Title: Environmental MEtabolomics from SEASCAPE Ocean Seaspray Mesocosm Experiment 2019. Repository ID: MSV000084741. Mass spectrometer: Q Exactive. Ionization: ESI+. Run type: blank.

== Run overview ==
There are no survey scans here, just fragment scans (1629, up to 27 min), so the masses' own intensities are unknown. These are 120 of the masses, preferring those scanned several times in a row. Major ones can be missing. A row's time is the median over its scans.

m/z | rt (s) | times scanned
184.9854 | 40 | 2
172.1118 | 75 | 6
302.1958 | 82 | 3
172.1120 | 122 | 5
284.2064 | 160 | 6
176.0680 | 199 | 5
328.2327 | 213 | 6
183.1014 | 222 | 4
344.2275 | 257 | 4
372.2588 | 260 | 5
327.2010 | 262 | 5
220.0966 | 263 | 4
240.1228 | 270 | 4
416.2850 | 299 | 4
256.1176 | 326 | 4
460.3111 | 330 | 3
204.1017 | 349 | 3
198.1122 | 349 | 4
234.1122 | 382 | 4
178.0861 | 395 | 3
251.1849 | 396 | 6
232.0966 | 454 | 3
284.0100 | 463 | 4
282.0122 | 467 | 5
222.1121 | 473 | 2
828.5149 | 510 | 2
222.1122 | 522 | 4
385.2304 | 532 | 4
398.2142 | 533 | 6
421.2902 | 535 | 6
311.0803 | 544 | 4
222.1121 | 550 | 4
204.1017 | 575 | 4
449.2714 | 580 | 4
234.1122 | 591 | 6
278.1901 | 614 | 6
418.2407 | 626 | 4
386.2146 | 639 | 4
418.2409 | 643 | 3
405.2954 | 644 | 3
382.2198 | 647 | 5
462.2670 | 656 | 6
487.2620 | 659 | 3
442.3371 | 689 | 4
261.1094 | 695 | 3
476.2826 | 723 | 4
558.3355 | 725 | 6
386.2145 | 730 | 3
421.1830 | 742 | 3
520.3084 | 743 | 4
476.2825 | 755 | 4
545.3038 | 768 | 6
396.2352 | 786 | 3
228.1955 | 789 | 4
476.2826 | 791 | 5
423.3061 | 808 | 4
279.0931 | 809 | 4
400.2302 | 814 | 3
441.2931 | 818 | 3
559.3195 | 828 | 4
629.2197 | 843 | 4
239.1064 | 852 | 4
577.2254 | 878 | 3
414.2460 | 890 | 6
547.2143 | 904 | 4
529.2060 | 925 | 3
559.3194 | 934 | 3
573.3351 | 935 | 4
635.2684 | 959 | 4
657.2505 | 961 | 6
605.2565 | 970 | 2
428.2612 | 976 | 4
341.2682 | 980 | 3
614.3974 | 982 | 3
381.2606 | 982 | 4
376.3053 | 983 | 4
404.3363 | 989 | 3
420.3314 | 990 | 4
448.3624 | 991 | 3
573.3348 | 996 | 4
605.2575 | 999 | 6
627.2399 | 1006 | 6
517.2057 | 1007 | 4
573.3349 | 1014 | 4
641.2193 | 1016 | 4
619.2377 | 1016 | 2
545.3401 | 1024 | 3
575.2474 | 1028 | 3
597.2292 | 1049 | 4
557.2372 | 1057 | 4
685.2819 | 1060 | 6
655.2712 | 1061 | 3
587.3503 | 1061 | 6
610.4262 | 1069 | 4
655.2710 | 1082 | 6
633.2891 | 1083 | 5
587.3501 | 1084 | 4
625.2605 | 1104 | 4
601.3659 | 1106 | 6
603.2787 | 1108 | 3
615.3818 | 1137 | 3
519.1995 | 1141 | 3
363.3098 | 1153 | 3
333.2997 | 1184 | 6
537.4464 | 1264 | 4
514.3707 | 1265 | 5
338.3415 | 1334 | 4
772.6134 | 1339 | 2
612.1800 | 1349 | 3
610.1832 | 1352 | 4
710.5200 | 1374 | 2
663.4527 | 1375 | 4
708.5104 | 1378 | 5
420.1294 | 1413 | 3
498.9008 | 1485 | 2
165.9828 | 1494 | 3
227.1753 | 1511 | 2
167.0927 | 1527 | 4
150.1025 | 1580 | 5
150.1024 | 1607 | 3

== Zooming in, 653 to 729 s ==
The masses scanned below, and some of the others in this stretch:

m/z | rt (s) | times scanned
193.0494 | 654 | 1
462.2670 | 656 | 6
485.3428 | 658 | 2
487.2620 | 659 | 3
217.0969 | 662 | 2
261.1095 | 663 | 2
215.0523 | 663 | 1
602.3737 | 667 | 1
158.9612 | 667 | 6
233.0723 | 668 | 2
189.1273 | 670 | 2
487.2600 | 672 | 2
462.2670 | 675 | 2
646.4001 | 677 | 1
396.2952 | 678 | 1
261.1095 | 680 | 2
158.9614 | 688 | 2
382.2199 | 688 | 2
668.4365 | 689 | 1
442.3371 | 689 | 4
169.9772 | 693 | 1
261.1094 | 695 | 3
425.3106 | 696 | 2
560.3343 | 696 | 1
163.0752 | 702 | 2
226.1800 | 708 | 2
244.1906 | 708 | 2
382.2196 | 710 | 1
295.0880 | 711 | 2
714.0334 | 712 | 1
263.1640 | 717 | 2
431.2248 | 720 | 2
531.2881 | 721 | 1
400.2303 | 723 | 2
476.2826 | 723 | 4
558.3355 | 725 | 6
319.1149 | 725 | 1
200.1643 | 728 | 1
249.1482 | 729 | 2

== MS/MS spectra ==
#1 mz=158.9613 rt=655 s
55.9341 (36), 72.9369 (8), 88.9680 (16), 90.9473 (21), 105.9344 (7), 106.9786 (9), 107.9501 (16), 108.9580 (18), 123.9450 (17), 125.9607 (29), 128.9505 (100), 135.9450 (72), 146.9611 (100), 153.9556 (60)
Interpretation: Likely salt cluster ion.

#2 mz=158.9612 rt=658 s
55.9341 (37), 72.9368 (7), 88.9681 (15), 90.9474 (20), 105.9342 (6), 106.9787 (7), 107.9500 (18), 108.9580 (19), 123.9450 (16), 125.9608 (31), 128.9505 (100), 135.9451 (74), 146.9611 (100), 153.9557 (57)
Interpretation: Likely inorganic or metal-containing ion.

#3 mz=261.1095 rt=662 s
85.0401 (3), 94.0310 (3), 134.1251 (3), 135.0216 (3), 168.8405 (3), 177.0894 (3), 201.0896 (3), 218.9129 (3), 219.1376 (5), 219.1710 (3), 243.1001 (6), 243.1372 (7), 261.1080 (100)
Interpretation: Ion formula C13H18NaO4+; adduct and structure open. Another ion of the same compound would help confirm this.

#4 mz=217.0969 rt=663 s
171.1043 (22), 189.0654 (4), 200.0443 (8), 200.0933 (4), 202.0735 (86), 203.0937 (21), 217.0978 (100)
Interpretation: Ion C12H13N2O2+, likely [M+H]+ of C12H12N2O2; structure open.
Peak formulas, by exact mass:
189.0654: C10H9N2O2+ loss of C2H4
202.0735: C11H10N2O2+•
217.0978: C12H13N2O2+ (precursor)

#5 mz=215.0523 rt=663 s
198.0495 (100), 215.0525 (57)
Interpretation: Ion formula C13H11OS+; adduct and structure open.
Peak formulas, by exact mass:
198.0495: C13H10S+•
215.0525: C13H11OS+ (precursor)
Chance of each structure for C13H10OS [M+H]+:
9H-thioxanthene 10-oxide, O=S1c2ccccc2Cc2ccccc21: 0.18
1-methyldibenzothiophene 5-oxide, Cc1cccc2c1-c1ccccc1S2=O: 0.09
2-methyldibenzothiophene 5-oxide, Cc1ccc2c(c1)-c1ccccc1S2=O: 0.08
something else: 0.65

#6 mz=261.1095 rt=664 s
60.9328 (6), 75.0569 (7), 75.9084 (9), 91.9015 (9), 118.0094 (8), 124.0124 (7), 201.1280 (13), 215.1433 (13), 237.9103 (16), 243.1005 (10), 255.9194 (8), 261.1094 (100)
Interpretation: Ion formula C13H18NaO4+; adduct and structure open. Another ion of the same compound would help confirm this.

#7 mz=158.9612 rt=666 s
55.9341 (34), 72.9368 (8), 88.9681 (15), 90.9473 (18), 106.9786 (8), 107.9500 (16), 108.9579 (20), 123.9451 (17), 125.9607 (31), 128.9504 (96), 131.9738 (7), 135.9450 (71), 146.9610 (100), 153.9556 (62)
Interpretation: Likely inorganic or metal-containing ion.

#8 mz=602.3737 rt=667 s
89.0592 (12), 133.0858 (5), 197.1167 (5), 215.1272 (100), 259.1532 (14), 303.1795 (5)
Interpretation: Ion C27H56NO13+, likely [M+NH4]+ of C27H52O13; structure open.
Peak formulas, by exact mass:
89.0592: C4H9O2+
133.0858: C6H13O3+
197.1167: C11H17O3+
215.1272: C11H19O4+
259.1532: C13H23O5+
303.1795: C15H27O6+
Chance of each structure for C27H52O13 [M+NH4]+:
O=C(O)CCCCCCCC(=O)OCCOCCOCCOCCOCCOCCOCCOCCOCCO (in silico): 0.15
O=C(CCCCCCCC(=O)OCCOCCOCCOCCOCCO)OCCOCCOCCOCCO (in silico): 0.07
something else: 0.78

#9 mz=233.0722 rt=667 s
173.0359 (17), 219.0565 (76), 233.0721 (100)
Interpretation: Likely [methoxy(phenyl)phosphoryl]benzene, COP(=O)(c1ccccc1)c1ccccc1 (C13H13O2P, [M+H]+).
Peak formulas, by exact mass:
219.0565: C12H12O2P+ loss of CH2
233.0721: C13H14O2P+ (precursor)
Chance of each structure for C13H13O2P [M+H]+:
[methoxy(phenyl)phosphoryl]benzene, COP(=O)(c1ccccc1)c1ccccc1: 0.71
something else: 0.29

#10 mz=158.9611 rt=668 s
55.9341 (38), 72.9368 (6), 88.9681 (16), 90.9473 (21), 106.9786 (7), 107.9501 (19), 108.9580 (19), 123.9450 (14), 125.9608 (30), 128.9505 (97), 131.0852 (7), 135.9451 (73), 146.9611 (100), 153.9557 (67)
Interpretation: Likely inorganic or metal-containing ion.

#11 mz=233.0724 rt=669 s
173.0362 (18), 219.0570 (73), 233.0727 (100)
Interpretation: Likely [methoxy(phenyl)phosphoryl]benzene, COP(=O)(c1ccccc1)c1ccccc1 (C13H13O2P, [M+H]+).
Peak formulas, by exact mass:
219.0570: C12H12O2P+ loss of CH2
233.0727: C13H14O2P+ (precursor)
Chance of each structure for C13H13O2P [M+H]+:
[methoxy(phenyl)phosphoryl]benzene, COP(=O)(c1ccccc1)c1ccccc1: 0.71
something else: 0.29

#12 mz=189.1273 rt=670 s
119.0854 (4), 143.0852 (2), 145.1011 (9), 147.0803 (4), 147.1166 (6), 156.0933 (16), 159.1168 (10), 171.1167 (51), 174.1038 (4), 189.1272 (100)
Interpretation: Ion formula C13H17O+; adduct and structure open.
Peak formulas, by exact mass:
119.0854: C9H11+ loss of C4H6O
143.0852: C11H11+ loss of C2H6O
145.1011: C11H13+ loss of C2H4O
147.0803: C10H11O+ loss of C3H6
147.1166: C11H15+ loss of C2H2O
156.0933: C12H12+•
159.1168: C12H15+ loss of CH2O
171.1167: C13H15+ loss of H2O
189.1272: C13H17O+ (precursor)

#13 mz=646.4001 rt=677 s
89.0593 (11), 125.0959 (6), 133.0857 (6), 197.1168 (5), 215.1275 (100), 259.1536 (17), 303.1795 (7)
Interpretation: Ion C29H60NO14+, likely [M+NH4]+ of C29H56O14; structure open.
Peak formulas, by exact mass:
89.0593: C4H9O2+
125.0959: C8H13O+
133.0857: C6H13O3+
197.1168: C11H17O3+
215.1275: C11H19O4+
259.1536: C13H23O5+
303.1795: C15H27O6+
Chance of each structure for C29H56O14 [M+NH4]+:
O=C(O)CCCCCCCC(=O)OCCOCCOCCOCCOCCOCCOCCOCCOCCOCCO (in silico): 0.16
something else: 0.84

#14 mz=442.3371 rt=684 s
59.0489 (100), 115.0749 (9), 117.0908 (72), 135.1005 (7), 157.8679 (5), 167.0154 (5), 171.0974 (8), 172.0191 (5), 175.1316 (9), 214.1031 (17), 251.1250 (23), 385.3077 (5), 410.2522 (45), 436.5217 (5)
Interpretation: Likely PPG (7), CC(O)COC(C)COC(C)COC(C)COC(C)COC(C)COC(C)CO (C21H44O8, [M+NH4]+). Class: Organooxygen compounds.
Peak formulas, by exact mass:
59.0489: C3H7O+
115.0749: C6H11O2+
117.0908: C6H13O2+
135.1005: C6H15O3+
175.1316: C9H19O3+
Chance of each structure for C21H44O8 [M+NH4]+:
PPG (7), CC(O)COC(C)COC(C)COC(C)COC(C)COC(C)COC(C)CO: 0.81
something else: 0.19

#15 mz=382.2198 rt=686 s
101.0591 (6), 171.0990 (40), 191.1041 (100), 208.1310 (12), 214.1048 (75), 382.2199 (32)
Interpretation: Formula candidates: C18H33NNaO6+ 0.22. Fragments with one fitting formula: 101.0591 C5H9O2+.

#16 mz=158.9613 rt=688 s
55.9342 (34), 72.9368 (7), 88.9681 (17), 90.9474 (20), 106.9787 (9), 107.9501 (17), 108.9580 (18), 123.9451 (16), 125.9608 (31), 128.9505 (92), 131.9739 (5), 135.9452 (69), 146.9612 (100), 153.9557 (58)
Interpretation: Likely salt cluster ion.

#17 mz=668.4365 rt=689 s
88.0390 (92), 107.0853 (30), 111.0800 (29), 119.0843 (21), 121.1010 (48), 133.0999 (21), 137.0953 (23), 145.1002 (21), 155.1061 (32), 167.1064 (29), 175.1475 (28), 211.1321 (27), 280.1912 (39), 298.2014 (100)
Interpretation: Tentative composition C36H62NO10+.
Peak formulas, by exact mass:
88.0390: C3H6NO2+
107.0853: C8H11+
111.0800: C7H11O+
119.0843: C9H11+
121.1010: C9H13+
133.0999: C10H13+
137.0953: C9H13O+
145.1002: C11H13+
155.1061: C9H15O2+
167.1064: C10H15O2+
175.1475: C13H19+
211.1321: C12H19O3+
280.1912: C16H26NO3+
298.2014: C16H28NO4+

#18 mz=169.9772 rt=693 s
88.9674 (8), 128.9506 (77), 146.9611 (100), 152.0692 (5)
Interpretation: Likely inorganic or metal-containing ion.

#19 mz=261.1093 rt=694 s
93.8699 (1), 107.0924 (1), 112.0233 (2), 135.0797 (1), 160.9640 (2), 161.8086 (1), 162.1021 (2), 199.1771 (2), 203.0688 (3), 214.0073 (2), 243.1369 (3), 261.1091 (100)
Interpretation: Tentative composition C13H18NaO4+. This scan alone may not settle the call.

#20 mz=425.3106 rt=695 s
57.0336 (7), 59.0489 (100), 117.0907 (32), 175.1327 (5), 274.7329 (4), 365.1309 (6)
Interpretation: Likely PPG (7), CC(O)COC(C)COC(C)COC(C)COC(C)COC(C)COC(C)CO (C21H44O8, [M+H]+). Class: Organooxygen compounds. This scan alone may not settle the call.
Peak formulas, by exact mass:
57.0336: C3H5O+
59.0489: C3H7O+
117.0907: C6H13O2+
175.1327: C9H19O3+
Chance of each structure for C21H44O8 [M+H]+:
PPG (7), CC(O)COC(C)COC(C)COC(C)COC(C)COC(C)COC(C)CO: 0.77
something else: 0.23

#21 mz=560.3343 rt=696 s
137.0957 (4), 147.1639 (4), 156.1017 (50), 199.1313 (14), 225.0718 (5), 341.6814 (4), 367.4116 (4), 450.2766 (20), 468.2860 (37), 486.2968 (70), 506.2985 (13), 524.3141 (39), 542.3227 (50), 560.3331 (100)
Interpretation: Formula candidates: C28H51NO8P+ 0.89; C33H47NNaO5+ 0.11. Top candidate: [M+H]+ of C28H50NO8P. Under C28H51NO8P+: fragments: 542.3227 C28H49NO7P+, 524.3141 C28H47NO6P+, 486.2968 C25H45NO6P+, 468.2860 C25H43NO5P+, 450.2766 C25H41NO4P+, 156.1017 C8H14NO2+, 137.0957 C9H13O+. Precursor loses H2O to 542.3227, 2 H2O to 524.3141.

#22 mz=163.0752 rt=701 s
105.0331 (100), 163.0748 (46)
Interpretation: Ion C10H11O2+, likely [M+H]+ of C10H10O2; structure open.
Peak formulas, by exact mass:
105.0331: C7H5O+ loss of C3H6O
163.0748: C10H11O2+ (precursor)

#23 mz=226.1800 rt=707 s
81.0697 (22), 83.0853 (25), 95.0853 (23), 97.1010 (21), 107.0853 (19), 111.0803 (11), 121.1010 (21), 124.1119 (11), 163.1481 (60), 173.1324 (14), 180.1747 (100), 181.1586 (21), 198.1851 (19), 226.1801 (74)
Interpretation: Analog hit: Brassylic acid | O=C(O)CCCCCCCCCCCC(=O)O | [M+H-H2O]+ | delta -0.9840 | +HN -O. 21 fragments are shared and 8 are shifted. Ion formula C13H24NO2+. Treat the relationship as a lead only.
Peak formulas, by exact mass:
81.0697: C6H9+
83.0853: C6H11+
95.0853: C7H11+
97.1010: C7H13+
107.0853: C8H11+
111.0803: C7H11O+
121.1010: C9H13+
124.1119: C8H14N+
163.1481: C12H19+ loss of CH5NO2
173.1324: C13H17+ loss of 2 H2O + NH3
180.1747: C12H22N+ loss of CH2O2
181.1586: C12H21O+ loss of CH3NO
226.1801: C13H24NO2+ (precursor)

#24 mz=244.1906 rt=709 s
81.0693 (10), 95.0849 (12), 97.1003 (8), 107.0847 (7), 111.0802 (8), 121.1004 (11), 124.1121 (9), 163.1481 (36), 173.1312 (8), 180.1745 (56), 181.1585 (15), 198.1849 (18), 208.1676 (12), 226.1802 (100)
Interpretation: Ion C13H26NO3+, likely [M+H]+ of C13H25NO3; structure open. Class: Fatty Acyls.
Peak formulas, by exact mass:
81.0693: C6H9+
95.0849: C7H11+
97.1003: C7H13+
107.0847: C8H11+
111.0802: C7H11O+
121.1004: C9H13+
124.1121: C8H14N+
163.1481: C12H19+
173.1312: C13H17+
180.1745: C12H22N+ loss of CH2O2 + H2O
181.1585: C12H21O+ loss of CH5NO2
198.1849: C12H24NO+ loss of CH2O2
226.1802: C13H24NO2+ loss of H2O
Chance of each structure for C13H25NO3 [M+H]+:
13-amino-13-oxotridecanoic acid, NC(=O)CCCCCCCCCCCC(=O)O (in silico): 0.21
something else: 0.79

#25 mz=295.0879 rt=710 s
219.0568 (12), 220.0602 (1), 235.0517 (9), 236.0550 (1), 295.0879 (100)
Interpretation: Tentatively O=P(Oc1ccccc1)(c1ccccc1)c1ccccc1 (C18H15O2P, [M+H]+). Class: Benzene and substituted derivatives.
Peak formulas, by exact mass:
219.0568: C12H12O2P+ loss of C6H4
295.0879: C18H16O2P+ (precursor)
Chance of each structure for C18H15O2P [M+H]+:
O=P(Oc1ccccc1)(c1ccccc1)c1ccccc1: 0.54
something else: 0.46

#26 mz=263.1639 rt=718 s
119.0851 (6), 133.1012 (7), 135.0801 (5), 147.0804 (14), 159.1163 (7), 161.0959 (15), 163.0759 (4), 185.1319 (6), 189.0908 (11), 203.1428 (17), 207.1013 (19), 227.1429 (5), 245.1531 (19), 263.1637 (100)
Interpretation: Ion formula C16H23O3+; adduct and structure open.
Peak formulas, by exact mass:
119.0851: C9H11+
133.1012: C10H13+
135.0801: C9H11O+
147.0804: C10H11O+
159.1163: C12H15+
161.0959: C11H13O+
163.0759: C10H11O2+
185.1319: C14H17+ loss of C2H6O3
189.0908: C12H13O2+ loss of C4H10O
203.1428: C14H19O+ loss of C2H4O2
207.1013: C12H15O3+ loss of C4H8
227.1429: C16H19O+ loss of 2 H2O
245.1531: C16H21O2+ loss of H2O
263.1637: C16H23O3+ (precursor)

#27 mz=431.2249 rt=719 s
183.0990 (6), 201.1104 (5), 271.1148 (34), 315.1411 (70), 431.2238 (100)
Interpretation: Ion C19H36NaO9+, likely [M+Na]+ of C19H36O9; structure open.
Peak formulas, by exact mass:
183.0990: C8H16NaO3+
271.1148: C11H20NaO6+
315.1411: C13H24NaO7+
431.2238: C19H36NaO9+ (precursor)

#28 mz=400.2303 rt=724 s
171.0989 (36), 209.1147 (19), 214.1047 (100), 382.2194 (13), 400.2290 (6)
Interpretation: C18H35NNaO7+ fits the precursor's mass; [M+Na]+ of C18H35NO7. Structure not assigned.
Peak formulas, by exact mass:
171.0989: C7H16NaO3+
209.1147: C10H18NaO3+
214.1047: C8H17NNaO4+
382.2194: C18H33NNaO6+ loss of H2O
400.2290: C18H35NNaO7+ (precursor)

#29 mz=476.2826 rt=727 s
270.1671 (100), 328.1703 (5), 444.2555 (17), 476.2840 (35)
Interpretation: Formula candidates: C21H43NNaO9+ 0.59. Top candidate: [M+Na]+ of C21H43NO9. Under C21H43NNaO9+: peaks explained: 444.2555 C20H39NNaO8+, 270.1671 C12H25NNaO4+. Precursor loses CH4O to 444.2555.

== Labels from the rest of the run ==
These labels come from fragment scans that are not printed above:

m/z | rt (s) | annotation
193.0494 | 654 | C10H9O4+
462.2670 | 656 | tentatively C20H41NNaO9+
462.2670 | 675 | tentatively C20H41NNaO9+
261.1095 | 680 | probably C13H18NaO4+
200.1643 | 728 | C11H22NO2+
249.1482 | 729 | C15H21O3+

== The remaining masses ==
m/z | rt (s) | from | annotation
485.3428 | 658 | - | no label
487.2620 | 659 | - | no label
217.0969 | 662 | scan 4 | probably C12H12N2O2 [M+H]+
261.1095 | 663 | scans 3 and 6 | probably C13H18NaO4+
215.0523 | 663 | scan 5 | C13H11OS+
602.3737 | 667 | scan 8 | probably C27H52O13 [M+NH4]+
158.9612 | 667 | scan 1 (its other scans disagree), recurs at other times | probably a salt cluster ion (perhaps background, or a peak's tail)
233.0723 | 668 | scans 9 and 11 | likely [methoxy(phenyl)phosphoryl]benzene, C13H13O2P [M+H]+, usually a lab contaminant
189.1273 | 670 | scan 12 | C13H17O+
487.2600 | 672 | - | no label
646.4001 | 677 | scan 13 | probably C29H56O14 [M+NH4]+
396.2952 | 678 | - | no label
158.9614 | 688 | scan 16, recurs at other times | probably a salt cluster ion (perhaps background, or a peak's tail)
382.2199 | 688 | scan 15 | no label
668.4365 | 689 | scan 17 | tentatively C36H62NO10+
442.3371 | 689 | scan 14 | likely PPG (7), C21H44O8 [M+NH4]+, usually a lab contaminant
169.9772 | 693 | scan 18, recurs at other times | probably an inorganic or metal-containing ion (perhaps background, or a peak's tail)
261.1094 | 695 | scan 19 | tentatively C13H18NaO4+
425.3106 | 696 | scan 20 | likely PPG (7), C21H44O8 [M+H]+, usually a lab contaminant
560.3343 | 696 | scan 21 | no label
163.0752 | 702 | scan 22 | probably C10H10O2 [M+H]+
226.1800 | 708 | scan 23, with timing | probably [M+H-H2O]+ of the molecule that gives 244.1906 (C13H25NO3)
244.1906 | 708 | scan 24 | probably C13H25NO3 [M+H]+
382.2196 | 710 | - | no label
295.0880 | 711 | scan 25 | tentatively O=P(Oc1ccccc1)(c1ccccc1)c1ccccc1, C18H15O2P [M+H]+, usually a lab contaminant
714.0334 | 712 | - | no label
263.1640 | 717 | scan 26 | C16H23O3+
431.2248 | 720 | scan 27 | probably C19H36O9 [M+Na]+
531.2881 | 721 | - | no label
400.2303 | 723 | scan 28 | probably C18H35NO7 [M+Na]+
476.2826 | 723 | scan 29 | no label
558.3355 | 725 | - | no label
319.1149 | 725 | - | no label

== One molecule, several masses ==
- At 708 s, 2 masses probably come from one molecule, C13H25NO3: 244.1906 [M+H]+ and 226.1800 [M+H-H2O]+.